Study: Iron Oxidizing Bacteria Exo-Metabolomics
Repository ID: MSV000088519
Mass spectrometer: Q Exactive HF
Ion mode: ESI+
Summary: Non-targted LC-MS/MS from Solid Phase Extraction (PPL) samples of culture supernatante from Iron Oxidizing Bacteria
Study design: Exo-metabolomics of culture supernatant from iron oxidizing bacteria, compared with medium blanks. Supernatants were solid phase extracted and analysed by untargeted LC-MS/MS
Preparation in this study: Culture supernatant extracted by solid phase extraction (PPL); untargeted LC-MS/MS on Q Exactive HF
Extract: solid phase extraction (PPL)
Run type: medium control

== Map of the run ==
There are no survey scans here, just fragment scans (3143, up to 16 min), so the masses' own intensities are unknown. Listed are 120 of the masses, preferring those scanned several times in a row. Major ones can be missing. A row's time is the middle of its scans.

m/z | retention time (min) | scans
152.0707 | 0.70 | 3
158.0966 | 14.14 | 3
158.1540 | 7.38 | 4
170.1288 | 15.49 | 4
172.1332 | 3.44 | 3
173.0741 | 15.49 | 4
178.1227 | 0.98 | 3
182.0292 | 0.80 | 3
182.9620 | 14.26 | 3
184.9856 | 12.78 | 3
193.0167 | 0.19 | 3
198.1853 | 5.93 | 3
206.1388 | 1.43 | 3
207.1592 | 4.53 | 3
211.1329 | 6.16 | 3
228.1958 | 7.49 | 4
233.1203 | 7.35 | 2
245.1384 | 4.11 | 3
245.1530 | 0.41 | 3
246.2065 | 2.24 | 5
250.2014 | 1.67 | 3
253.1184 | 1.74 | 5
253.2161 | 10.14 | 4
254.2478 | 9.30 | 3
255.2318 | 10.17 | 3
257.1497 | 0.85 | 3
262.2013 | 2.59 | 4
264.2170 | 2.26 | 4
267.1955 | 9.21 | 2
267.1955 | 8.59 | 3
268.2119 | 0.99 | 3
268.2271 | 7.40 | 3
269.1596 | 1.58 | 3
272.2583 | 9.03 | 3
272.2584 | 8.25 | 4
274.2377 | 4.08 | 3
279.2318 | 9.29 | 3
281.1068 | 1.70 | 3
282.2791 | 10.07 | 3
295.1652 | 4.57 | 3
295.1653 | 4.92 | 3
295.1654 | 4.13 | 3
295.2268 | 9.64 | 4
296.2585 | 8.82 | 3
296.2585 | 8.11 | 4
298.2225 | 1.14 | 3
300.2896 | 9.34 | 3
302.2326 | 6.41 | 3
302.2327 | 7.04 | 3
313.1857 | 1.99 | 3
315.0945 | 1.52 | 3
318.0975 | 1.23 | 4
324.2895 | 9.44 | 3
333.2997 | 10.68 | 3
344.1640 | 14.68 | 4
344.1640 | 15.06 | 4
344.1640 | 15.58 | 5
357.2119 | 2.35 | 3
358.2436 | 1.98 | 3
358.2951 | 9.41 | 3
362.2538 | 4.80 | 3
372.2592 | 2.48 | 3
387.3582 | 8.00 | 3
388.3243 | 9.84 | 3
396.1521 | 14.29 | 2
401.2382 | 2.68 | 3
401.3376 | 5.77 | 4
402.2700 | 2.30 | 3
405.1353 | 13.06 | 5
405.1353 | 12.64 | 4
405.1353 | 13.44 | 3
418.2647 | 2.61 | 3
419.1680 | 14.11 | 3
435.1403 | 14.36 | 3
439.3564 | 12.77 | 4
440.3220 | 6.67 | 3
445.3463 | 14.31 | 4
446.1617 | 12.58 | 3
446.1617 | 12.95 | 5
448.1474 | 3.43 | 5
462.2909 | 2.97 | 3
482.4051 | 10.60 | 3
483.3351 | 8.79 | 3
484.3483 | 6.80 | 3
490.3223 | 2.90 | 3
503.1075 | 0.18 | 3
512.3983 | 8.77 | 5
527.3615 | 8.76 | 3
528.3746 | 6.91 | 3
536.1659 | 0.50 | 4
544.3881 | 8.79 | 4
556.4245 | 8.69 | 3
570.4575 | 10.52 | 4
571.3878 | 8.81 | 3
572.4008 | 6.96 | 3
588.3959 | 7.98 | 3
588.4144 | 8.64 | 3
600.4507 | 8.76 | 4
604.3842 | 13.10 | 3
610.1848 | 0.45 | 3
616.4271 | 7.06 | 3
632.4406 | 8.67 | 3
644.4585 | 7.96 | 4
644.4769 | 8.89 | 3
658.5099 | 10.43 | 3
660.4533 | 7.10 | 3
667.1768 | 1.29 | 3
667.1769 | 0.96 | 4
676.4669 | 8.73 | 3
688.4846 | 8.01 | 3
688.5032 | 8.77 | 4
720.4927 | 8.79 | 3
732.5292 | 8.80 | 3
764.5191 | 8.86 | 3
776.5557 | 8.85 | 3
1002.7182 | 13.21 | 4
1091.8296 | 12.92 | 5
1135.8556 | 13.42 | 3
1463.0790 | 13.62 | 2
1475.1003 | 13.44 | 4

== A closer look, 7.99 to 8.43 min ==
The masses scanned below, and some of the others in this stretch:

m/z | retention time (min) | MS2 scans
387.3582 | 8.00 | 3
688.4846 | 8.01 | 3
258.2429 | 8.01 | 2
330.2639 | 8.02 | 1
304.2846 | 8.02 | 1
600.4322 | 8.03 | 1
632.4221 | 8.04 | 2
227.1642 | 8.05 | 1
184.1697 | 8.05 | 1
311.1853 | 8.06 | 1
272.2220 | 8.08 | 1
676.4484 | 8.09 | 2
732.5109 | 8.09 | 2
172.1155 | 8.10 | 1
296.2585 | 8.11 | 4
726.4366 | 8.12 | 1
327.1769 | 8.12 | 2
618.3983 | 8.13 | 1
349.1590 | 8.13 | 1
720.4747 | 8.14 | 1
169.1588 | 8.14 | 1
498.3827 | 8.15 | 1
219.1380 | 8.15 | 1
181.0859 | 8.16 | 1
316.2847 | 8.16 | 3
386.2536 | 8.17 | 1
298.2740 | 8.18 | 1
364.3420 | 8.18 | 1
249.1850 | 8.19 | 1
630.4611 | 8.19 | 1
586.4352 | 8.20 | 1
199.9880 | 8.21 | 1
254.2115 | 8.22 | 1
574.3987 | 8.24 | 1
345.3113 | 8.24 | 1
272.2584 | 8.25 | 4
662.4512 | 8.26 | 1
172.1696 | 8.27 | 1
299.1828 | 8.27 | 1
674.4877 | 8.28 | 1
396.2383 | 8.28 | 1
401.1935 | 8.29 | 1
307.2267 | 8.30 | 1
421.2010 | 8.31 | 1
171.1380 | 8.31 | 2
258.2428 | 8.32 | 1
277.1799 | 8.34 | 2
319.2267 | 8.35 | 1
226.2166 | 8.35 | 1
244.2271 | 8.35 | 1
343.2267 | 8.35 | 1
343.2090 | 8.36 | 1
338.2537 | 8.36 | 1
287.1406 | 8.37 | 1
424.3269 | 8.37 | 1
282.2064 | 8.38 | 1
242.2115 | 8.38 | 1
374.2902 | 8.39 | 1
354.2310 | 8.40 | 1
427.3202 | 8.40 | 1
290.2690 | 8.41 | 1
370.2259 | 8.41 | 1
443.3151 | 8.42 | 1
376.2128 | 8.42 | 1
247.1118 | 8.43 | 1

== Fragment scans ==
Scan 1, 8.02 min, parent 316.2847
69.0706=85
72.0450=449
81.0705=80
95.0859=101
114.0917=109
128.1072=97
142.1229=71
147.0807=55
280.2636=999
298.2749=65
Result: Ion formula C18H38NO3+; adduct and structure open. (p = 0.99).
Peak formulas, by exact mass: 298.2749 = C18H36NO2+ (loss of H2O); 280.2636 = C18H34NO+ (loss of 2 H2O); 142.1229 = C8H16NO+; 128.1072 = C7H14NO+; 114.0917 = C6H12NO+; 95.0859 = C7H11+; 81.0705 = C6H9+; 72.0450 = C3H6NO+; 69.0706 = C5H9+

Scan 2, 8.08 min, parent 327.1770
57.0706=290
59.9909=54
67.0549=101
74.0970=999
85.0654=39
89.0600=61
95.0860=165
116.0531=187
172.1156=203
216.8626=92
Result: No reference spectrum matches. No confident formula. Low-mass fragments fit 95.0860 C7H11+, 89.0600 C4H9O2+, 74.0970 C4H12N+, 67.0549 C5H7+.

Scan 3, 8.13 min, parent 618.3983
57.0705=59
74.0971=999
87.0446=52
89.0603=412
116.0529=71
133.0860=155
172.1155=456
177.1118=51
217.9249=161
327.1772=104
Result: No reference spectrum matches. No confident formula. Low-mass fragments fit 133.0860 C6H13O3+, 89.0603 C4H9O2+, 87.0446 C4H7O2+, 74.0971 C4H12N+, 57.0705 C4H9+. Possible markers: 133.0860 (polyethylene glycol unit), 89.0603 (polyethylene glycol unit).

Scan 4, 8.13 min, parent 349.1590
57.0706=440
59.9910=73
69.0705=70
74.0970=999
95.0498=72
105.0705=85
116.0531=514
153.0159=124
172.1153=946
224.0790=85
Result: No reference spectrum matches. No confident formula. Low-mass fragments fit 105.0705 C8H9+, 95.0498 C6H7O+, 74.0970 C4H12N+, 69.0705 C5H9+.

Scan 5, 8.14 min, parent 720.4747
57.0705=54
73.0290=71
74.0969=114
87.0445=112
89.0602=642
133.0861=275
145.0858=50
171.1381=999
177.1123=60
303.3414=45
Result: Ion C33H70NO15+, likely [M+NH4]+ of C33H66O15; structure open. (p = 0.98).
Peak formulas, by exact mass: 177.1123 = C8H17O4+; 171.1381 = C10H19O2+; 145.0858 = C7H13O3+; 133.0861 = C6H13O3+; 89.0602 = C4H9O2+; 87.0445 = C4H7O2+; 73.0290 = C3H5O2+; 57.0705 = C4H9+
Possible structures for C33H66O15 [M+NH4]+ (probability): CCCCCCCC(=O)OCCOCCOCCOCCOCCOCCOCCOCC(O)COCCOCCOCCOCCO (in silico) (7%); CCCCCCCC(=O)OCCOCC(O)COCCOCCOCCOCCOCCOCCOCCOCCOCCOCCO (in silico) (5%); CCCCCCCC(=O)OCCOCCOCCOCCOCCOCCOCCOCCOCCOCCOCCOCC(O)CO (in silico) (3%); not listed (85%)

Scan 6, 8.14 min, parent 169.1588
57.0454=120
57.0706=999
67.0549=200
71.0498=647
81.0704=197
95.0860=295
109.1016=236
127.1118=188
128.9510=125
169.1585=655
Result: Ion formula C11H21O+; adduct and structure open. (p = 1.00).
Peak formulas, by exact mass: 169.1585 = C11H21O+ (precursor); 127.1118 = C8H15O+ (loss of C3H6); 109.1016 = C8H13+ (loss of C3H8O); 95.0860 = C7H11+ (loss of C4H10O); 81.0704 = C6H9+ (loss of C5H12O); 71.0498 = C4H7O+ (loss of C7H14); 67.0549 = C5H7+; 57.0706 = C4H9+

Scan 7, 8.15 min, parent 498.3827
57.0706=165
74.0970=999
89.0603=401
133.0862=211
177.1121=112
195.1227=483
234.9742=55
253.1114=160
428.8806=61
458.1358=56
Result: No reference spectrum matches. No confident formula. Low-mass fragments fit 133.0862 C6H13O3+, 89.0603 C4H9O2+, 74.0970 C4H12N+. Possible markers: 133.0862 (polyethylene glycol unit), 89.0603 (polyethylene glycol unit).

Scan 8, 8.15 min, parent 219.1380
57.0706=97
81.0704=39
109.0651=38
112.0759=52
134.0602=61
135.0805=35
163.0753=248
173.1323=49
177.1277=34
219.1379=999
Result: Ion formula C14H19O2+; adduct and structure open. (p = 0.96).
Peak formulas, by exact mass: 219.1379 = C14H19O2+ (precursor); 177.1277 = C12H17O+ (loss of C2H2O); 173.1323 = C13H17+ (loss of CH2O2); 163.0753 = C10H11O2+ (loss of C4H8); 135.0805 = C9H11O+ (loss of C5H8O); 109.0651 = C7H9O+; 81.0704 = C6H9+; 57.0706 = C4H9+

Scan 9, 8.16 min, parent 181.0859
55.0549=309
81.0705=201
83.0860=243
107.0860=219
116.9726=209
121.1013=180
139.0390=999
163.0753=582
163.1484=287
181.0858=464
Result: Ion C10H13O3+, likely [M+H]+ of C10H12O3; structure open. (p = 0.72).
Peak formulas, by exact mass: 181.0858 = C10H13O3+ (precursor); 163.0753 = C10H11O2+ (loss of H2O); 139.0390 = C7H7O3+ (loss of C3H6); 107.0860 = C8H11+ (loss of C2H2O3); 83.0860 = C6H11+ (loss of C4H2O3); 81.0705 = C6H9+; 55.0549 = C4H7+

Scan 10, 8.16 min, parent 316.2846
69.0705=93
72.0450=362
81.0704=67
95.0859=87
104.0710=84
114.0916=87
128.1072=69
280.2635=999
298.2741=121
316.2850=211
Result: Ion formula C18H38NO3+; adduct and structure open. (p = 0.99).
Peak formulas, by exact mass: 316.2850 = C18H38NO3+ (precursor); 298.2741 = C18H36NO2+ (loss of H2O); 280.2635 = C18H34NO+ (loss of 2 H2O); 128.1072 = C7H14NO+; 114.0916 = C6H12NO+; 104.0710 = C4H10NO2+; 95.0859 = C7H11+; 81.0704 = C6H9+; 72.0450 = C3H6NO+; 69.0705 = C5H9+

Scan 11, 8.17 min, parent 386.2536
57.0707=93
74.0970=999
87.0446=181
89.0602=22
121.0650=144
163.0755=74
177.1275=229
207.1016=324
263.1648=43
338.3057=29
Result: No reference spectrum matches. No confident formula. Low-mass fragments fit 121.0650 C8H9O+, 87.0446 C4H7O2+, 74.0970 C4H12N+.

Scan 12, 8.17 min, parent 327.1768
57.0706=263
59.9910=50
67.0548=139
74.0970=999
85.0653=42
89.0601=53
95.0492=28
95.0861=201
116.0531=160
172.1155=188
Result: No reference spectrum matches. No confident formula. Low-mass fragments fit 95.0861 C7H11+, 89.0601 C4H9O2+, 74.0970 C4H12N+, 67.0548 C5H7+.

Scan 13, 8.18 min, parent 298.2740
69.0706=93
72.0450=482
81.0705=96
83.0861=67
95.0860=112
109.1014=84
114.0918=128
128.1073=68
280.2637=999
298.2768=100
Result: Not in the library, but it fragments like a known compound (CC(C)CNC(=O)CCCCCCCCCO) offset by +54.0470 = +C4H6. Likely C18H35NO2, observed as [M+H]+. The formula is firmer than the structure.
Peak formulas, by exact mass: 298.2768 = C18H36NO2+ (precursor); 280.2637 = C18H34NO+ (loss of H2O); 128.1073 = C7H14NO+; 114.0918 = C6H12NO+; 109.1014 = C8H13+; 95.0860 = C7H11+; 83.0861 = C6H11+; 81.0705 = C6H9+; 72.0450 = C3H6NO+; 69.0706 = C5H9+

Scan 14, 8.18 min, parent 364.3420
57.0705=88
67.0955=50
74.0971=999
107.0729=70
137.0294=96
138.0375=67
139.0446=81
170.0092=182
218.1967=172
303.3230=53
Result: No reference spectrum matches. No confident formula. Low-mass fragments fit 74.0971 C4H12N+, 57.0705 C4H9+.

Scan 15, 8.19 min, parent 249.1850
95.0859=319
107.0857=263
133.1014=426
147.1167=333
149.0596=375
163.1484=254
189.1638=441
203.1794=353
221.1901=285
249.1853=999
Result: Ion formula C16H25O2+; adduct and structure open. (p = 1.00).
Peak formulas, by exact mass: 249.1853 = C16H25O2+ (precursor); 221.1901 = C15H25O+ (loss of CO); 203.1794 = C15H23+ (loss of CH2O2); 189.1638 = C14H21+ (loss of C2H4O2); 163.1484 = C12H19+ (loss of C4H6O2); 149.0596 = C9H9O2+; 147.1167 = C11H15+; 133.1014 = C10H13+; 107.0857 = C8H11+; 95.0859 = C7H11+

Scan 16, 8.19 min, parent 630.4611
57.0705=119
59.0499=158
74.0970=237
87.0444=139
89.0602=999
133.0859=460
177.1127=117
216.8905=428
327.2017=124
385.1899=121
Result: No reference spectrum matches. No confident formula. Low-mass fragments fit 89.0602 C4H9O2+, 87.0444 C4H7O2+, 74.0970 C4H12N+, 57.0705 C4H9+. Possible markers: 89.0602 (polyethylene glycol unit).

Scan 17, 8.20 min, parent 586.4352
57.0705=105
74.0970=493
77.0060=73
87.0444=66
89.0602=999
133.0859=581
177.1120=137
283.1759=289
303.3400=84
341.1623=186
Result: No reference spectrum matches. No confident formula. Low-mass fragments fit 133.0859 C6H13O3+, 89.0602 C4H9O2+, 87.0444 C4H7O2+, 74.0970 C4H12N+, 57.0705 C4H9+. Possible markers: 133.0859 (polyethylene glycol unit), 89.0602 (polyethylene glycol unit).

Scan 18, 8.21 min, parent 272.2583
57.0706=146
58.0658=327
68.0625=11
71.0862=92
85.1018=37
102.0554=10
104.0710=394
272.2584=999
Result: Likely 2-(Dodecyldimethylammonio)acetate, CCCCCCCCCCCC[N+](C)(C)CC(=O)[O-] or a close isomer (C16H33NO2, [M+H]+). (p = 0.82). Likely class: Carboxylic acids and derivatives.
Peak formulas, by exact mass: 272.2584 = C16H34NO2+ (precursor); 104.0710 = C4H10NO2+; 85.1018 = C6H13+; 71.0862 = C5H11+; 58.0658 = C3H8N+; 57.0706 = C4H9+

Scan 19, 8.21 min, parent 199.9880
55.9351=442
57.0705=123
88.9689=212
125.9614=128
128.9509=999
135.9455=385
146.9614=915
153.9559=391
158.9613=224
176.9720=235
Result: Likely inorganic or metal-containing ion. (p = 0.80)

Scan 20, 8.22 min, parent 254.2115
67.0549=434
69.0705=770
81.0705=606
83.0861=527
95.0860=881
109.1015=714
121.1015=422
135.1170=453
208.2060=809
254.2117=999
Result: Ion formula C15H28NO2+; adduct and structure open. (p = 0.99).
Peak formulas, by exact mass: 254.2117 = C15H28NO2+ (precursor); 208.2060 = C14H26N+ (loss of CH2O2); 135.1170 = C10H15+; 121.1015 = C9H13+; 109.1015 = C8H13+; 95.0860 = C7H11+; 83.0861 = C6H11+; 81.0705 = C6H9+; 69.0705 = C5H9+; 67.0549 = C5H7+

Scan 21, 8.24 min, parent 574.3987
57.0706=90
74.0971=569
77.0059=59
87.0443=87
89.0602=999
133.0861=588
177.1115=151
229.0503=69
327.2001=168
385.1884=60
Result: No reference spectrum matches. No confident formula. Low-mass fragments fit 133.0861 C6H13O3+, 89.0602 C4H9O2+, 87.0443 C4H7O2+, 74.0971 C4H12N+. Possible markers: 133.0861 (polyethylene glycol unit), 89.0602 (polyethylene glycol unit).

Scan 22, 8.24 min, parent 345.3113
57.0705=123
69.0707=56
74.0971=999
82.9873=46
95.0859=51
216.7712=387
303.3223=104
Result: Tentative composition C19H41N2O3+. (p = 0.51).
Peak formulas, by exact mass: 95.0859 = C7H11+; 74.0971 = C4H12N+; 69.0707 = C5H9+; 57.0705 = C4H9+

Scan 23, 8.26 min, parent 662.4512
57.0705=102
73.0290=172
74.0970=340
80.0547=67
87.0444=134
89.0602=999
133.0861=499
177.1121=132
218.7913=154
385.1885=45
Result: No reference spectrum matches. No confident formula. Low-mass fragments fit 133.0861 C6H13O3+, 89.0602 C4H9O2+, 87.0444 C4H7O2+, 74.0970 C4H12N+, 73.0290 C3H5O2+, 57.0705 C4H9+. Possible markers: 133.0861 (polyethylene glycol unit), 89.0602 (polyethylene glycol unit).

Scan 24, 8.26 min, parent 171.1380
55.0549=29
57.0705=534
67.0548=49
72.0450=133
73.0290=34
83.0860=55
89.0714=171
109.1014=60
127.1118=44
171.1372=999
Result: [M+H-H2O]+ of C10H20O3; best candidate, uncertain: 2-hydroxyethyl octanoate, CCCCCCCC(=O)OCCO. (p = 0.53).
Peak formulas, by exact mass: 171.1372 = C10H19O2+ (precursor); 127.1118 = C8H15O+ (loss of C2H4O); 109.1014 = C8H13+ (loss of C2H6O2); 83.0860 = C6H11+ (loss of C4H8O2); 73.0290 = C3H5O2+ (loss of C7H14); 67.0548 = C5H7+; 57.0705 = C4H9+; 55.0549 = C4H7+
Possible structures for C10H20O3 [M+H-H2O]+ (probability): 2-hydroxyethyl octanoate, CCCCCCCC(=O)OCCO (53%); not listed (47%)

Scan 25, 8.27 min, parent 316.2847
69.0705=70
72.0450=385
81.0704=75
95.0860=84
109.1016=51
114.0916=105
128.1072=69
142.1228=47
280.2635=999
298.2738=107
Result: Ion formula C18H38NO3+; adduct and structure open. (p = 0.99).
Peak formulas, by exact mass: 280.2635 = C18H34NO+ (loss of 2 H2O); 142.1228 = C8H16NO+; 128.1072 = C7H14NO+; 114.0916 = C6H12NO+; 109.1016 = C8H13+; 95.0860 = C7H11+; 81.0704 = C6H9+; 72.0450 = C3H6NO+; 69.0705 = C5H9+

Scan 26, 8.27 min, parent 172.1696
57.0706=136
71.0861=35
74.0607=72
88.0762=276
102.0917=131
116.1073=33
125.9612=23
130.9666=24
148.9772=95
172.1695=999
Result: Ion C10H22NO+, likely [M+H]+ of C10H21NO; structure open. (p = 1.00).
Peak formulas, by exact mass: 172.1695 = C10H22NO+ (precursor); 116.1073 = C6H14NO+ (loss of C4H8); 102.0917 = C5H12NO+ (loss of C5H10); 88.0762 = C4H10NO+ (loss of C6H12); 74.0607 = C3H8NO+ (loss of C7H14); 71.0861 = C5H11+; 57.0706 = C4H9+
Possible structures for C10H21NO [M+H]+ (probability): Decanamide, CCCCCCCCCC(N)=O (49%); not listed (51%)

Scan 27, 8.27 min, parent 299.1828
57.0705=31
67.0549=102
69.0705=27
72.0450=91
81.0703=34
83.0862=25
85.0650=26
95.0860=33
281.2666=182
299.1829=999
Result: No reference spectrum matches. No confident formula. Low-mass fragments fit 95.0860 C7H11+, 85.0650 C5H9O+, 83.0862 C6H11+, 81.0703 C6H9+, 72.0450 C3H6NO+, 69.0705 C5H9+, 67.0549 C5H7+, 57.0705 C4H9+.

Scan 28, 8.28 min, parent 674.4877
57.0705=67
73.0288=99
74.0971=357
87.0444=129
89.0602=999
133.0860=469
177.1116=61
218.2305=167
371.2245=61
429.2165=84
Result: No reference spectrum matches. No confident formula. Low-mass fragments fit 133.0860 C6H13O3+, 89.0602 C4H9O2+, 87.0444 C4H7O2+, 74.0971 C4H12N+, 73.0288 C3H5O2+, 57.0705 C4H9+. Possible markers: 133.0860 (polyethylene glycol unit), 89.0602 (polyethylene glycol unit).

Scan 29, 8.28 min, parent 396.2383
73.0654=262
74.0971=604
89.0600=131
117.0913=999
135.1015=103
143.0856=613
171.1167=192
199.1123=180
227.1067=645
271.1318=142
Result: Ion formula C21H34NO6+; adduct and structure open. (p = 0.96).
Peak formulas, by exact mass: 199.1123 = C14H15O+; 171.1167 = C13H15+; 143.0856 = C11H11+; 135.1015 = C6H15O3+; 117.0913 = C6H13O2+; 73.0654 = C4H9O+

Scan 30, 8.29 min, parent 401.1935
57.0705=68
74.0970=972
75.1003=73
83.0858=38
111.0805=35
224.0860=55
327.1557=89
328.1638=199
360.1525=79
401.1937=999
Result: Ion formula C21H30NaO6+; adduct and structure open. This ion alone may not settle the call.

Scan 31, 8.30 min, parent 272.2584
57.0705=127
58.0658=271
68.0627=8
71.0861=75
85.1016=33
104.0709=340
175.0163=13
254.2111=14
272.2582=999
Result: Likely 2-(Dodecyldimethylammonio)acetate, CCCCCCCCCCCC[N+](C)(C)CC(=O)[O-] or a close isomer (C16H33NO2, [M+H]+). (p = 0.82).
Peak formulas, by exact mass: 272.2582 = C16H34NO2+ (precursor); 104.0709 = C4H10NO2+; 85.1016 = C6H13+; 71.0861 = C5H11+; 58.0658 = C3H8N+; 57.0705 = C4H9+

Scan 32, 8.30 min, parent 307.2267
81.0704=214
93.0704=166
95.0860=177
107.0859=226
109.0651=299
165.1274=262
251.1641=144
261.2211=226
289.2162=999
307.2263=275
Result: Ion formula C19H31O3+; adduct and structure open. (p = 1.00).
Peak formulas, by exact mass: 307.2263 = C19H31O3+ (precursor); 251.1641 = C15H23O3+ (loss of C4H8); 165.1274 = C11H17O+; 109.0651 = C7H9O+; 107.0859 = C8H11+; 95.0860 = C7H11+; 93.0704 = C7H9+; 81.0704 = C6H9+
Possible structures for C19H30O3 [M+H]+ (probability): 9-(3-methyl-5-pentylfuran-2-yl)non-8-enoic acid, CCCCCc1cc(C)c(C=CCCCCCCC(=O)O)o1 (17%); not listed (83%)

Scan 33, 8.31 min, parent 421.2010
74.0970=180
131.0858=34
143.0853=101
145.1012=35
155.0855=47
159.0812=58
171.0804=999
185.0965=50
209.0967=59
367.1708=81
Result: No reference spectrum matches. No confident formula. Low-mass fragments fit 74.0970 C4H12N+.

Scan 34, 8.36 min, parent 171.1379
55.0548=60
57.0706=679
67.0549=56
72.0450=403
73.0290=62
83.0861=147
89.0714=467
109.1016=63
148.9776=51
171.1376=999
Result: Ion formula C10H19O2+; adduct and structure open. A better scan would help confirm this.

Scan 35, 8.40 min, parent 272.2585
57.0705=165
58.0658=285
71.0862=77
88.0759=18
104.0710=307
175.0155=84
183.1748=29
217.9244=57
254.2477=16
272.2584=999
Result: Likely 2-(Dodecyldimethylammonio)acetate, CCCCCCCCCCCC[N+](C)(C)CC(=O)[O-] or a close isomer (C16H33NO2, [M+H]+). (p = 0.81).
Peak formulas, by exact mass: 272.2584 = C16H34NO2+ (precursor); 183.1748 = C12H23O+ (loss of C4H11NO); 104.0710 = C4H10NO2+; 88.0759 = C4H10NO+; 71.0862 = C5H11+; 58.0658 = C3H8N+; 57.0705 = C4H9+

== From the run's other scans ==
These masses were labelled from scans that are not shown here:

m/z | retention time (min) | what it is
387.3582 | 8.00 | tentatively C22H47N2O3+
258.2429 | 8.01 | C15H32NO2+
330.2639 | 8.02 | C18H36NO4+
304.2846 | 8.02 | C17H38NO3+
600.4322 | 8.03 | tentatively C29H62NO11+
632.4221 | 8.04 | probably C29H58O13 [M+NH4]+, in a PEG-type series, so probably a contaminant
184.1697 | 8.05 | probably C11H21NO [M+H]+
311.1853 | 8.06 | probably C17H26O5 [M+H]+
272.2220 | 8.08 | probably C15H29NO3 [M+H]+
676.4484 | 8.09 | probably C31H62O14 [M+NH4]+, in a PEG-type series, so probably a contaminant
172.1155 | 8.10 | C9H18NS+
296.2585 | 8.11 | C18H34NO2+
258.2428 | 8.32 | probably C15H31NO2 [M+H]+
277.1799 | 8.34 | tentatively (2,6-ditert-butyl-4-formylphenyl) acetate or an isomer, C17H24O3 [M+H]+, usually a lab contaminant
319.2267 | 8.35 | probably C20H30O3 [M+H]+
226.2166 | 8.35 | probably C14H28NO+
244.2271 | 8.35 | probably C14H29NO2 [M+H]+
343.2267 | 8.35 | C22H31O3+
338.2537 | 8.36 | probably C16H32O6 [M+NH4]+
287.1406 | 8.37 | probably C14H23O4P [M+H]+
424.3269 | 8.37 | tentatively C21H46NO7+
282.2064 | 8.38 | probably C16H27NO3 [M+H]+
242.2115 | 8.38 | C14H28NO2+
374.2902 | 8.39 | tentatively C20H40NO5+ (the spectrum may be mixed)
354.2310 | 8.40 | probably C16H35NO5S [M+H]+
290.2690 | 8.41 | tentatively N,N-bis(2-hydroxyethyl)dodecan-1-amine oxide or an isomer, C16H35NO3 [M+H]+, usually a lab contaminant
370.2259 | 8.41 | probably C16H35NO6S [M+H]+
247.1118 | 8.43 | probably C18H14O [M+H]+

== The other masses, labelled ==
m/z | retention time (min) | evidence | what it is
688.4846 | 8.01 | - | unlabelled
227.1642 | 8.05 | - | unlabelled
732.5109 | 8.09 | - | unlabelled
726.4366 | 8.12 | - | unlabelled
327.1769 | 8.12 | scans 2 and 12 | unlabelled
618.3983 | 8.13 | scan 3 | unlabelled
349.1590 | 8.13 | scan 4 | unlabelled
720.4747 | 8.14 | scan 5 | probably C33H66O15 [M+NH4]+
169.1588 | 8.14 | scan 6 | C11H21O+
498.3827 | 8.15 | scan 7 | unlabelled
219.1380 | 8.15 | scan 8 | C14H19O2+
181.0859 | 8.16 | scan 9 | probably C10H12O3 [M+H]+
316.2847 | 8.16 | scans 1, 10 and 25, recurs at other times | C18H38NO3+ (perhaps background, or a peak's tail)
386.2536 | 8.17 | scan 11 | unlabelled
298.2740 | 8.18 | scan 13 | probably C18H35NO2 [M+H]+
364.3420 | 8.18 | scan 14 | unlabelled
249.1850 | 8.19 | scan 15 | C16H25O2+
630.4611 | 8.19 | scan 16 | unlabelled
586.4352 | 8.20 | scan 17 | unlabelled
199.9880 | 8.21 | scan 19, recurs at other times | probably an inorganic or metal-containing ion (perhaps background, or a peak's tail)
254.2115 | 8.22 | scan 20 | C15H28NO2+
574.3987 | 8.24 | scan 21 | unlabelled
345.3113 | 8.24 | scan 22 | tentatively C19H41N2O3+
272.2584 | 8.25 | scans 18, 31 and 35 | likely 2-(Dodecyldimethylammonio)acetate or an isomer, C16H33NO2 [M+H]+, usually a lab contaminant
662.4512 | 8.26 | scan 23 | unlabelled
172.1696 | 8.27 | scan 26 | probably C10H21NO [M+H]+
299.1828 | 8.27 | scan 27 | unlabelled
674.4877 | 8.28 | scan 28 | unlabelled
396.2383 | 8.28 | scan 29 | C21H34NO6+
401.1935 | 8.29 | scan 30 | probably C21H30NaO6+
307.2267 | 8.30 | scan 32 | C19H31O3+
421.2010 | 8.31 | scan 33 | unlabelled
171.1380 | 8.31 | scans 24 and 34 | tentatively 2-hydroxyethyl octanoate, C10H20O3 [M+H-H2O]+
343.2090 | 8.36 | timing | probably [M+Na]+ of the molecule that gives 338.2537 (C16H32O6)
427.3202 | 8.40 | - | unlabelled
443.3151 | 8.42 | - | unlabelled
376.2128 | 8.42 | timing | probably [M+Na]+ of the molecule that gives 354.2310 (C16H35NO5S)

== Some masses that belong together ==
- At 8.36 min, 2 masses probably come from one molecule, C16H32O6: 338.2537 [M+NH4]+ and 343.2090 [M+Na]+.
- At 8.40 min, 2 masses probably come from one molecule, C16H35NO5S: 354.2310 [M+H]+ and 376.2128 [M+Na]+.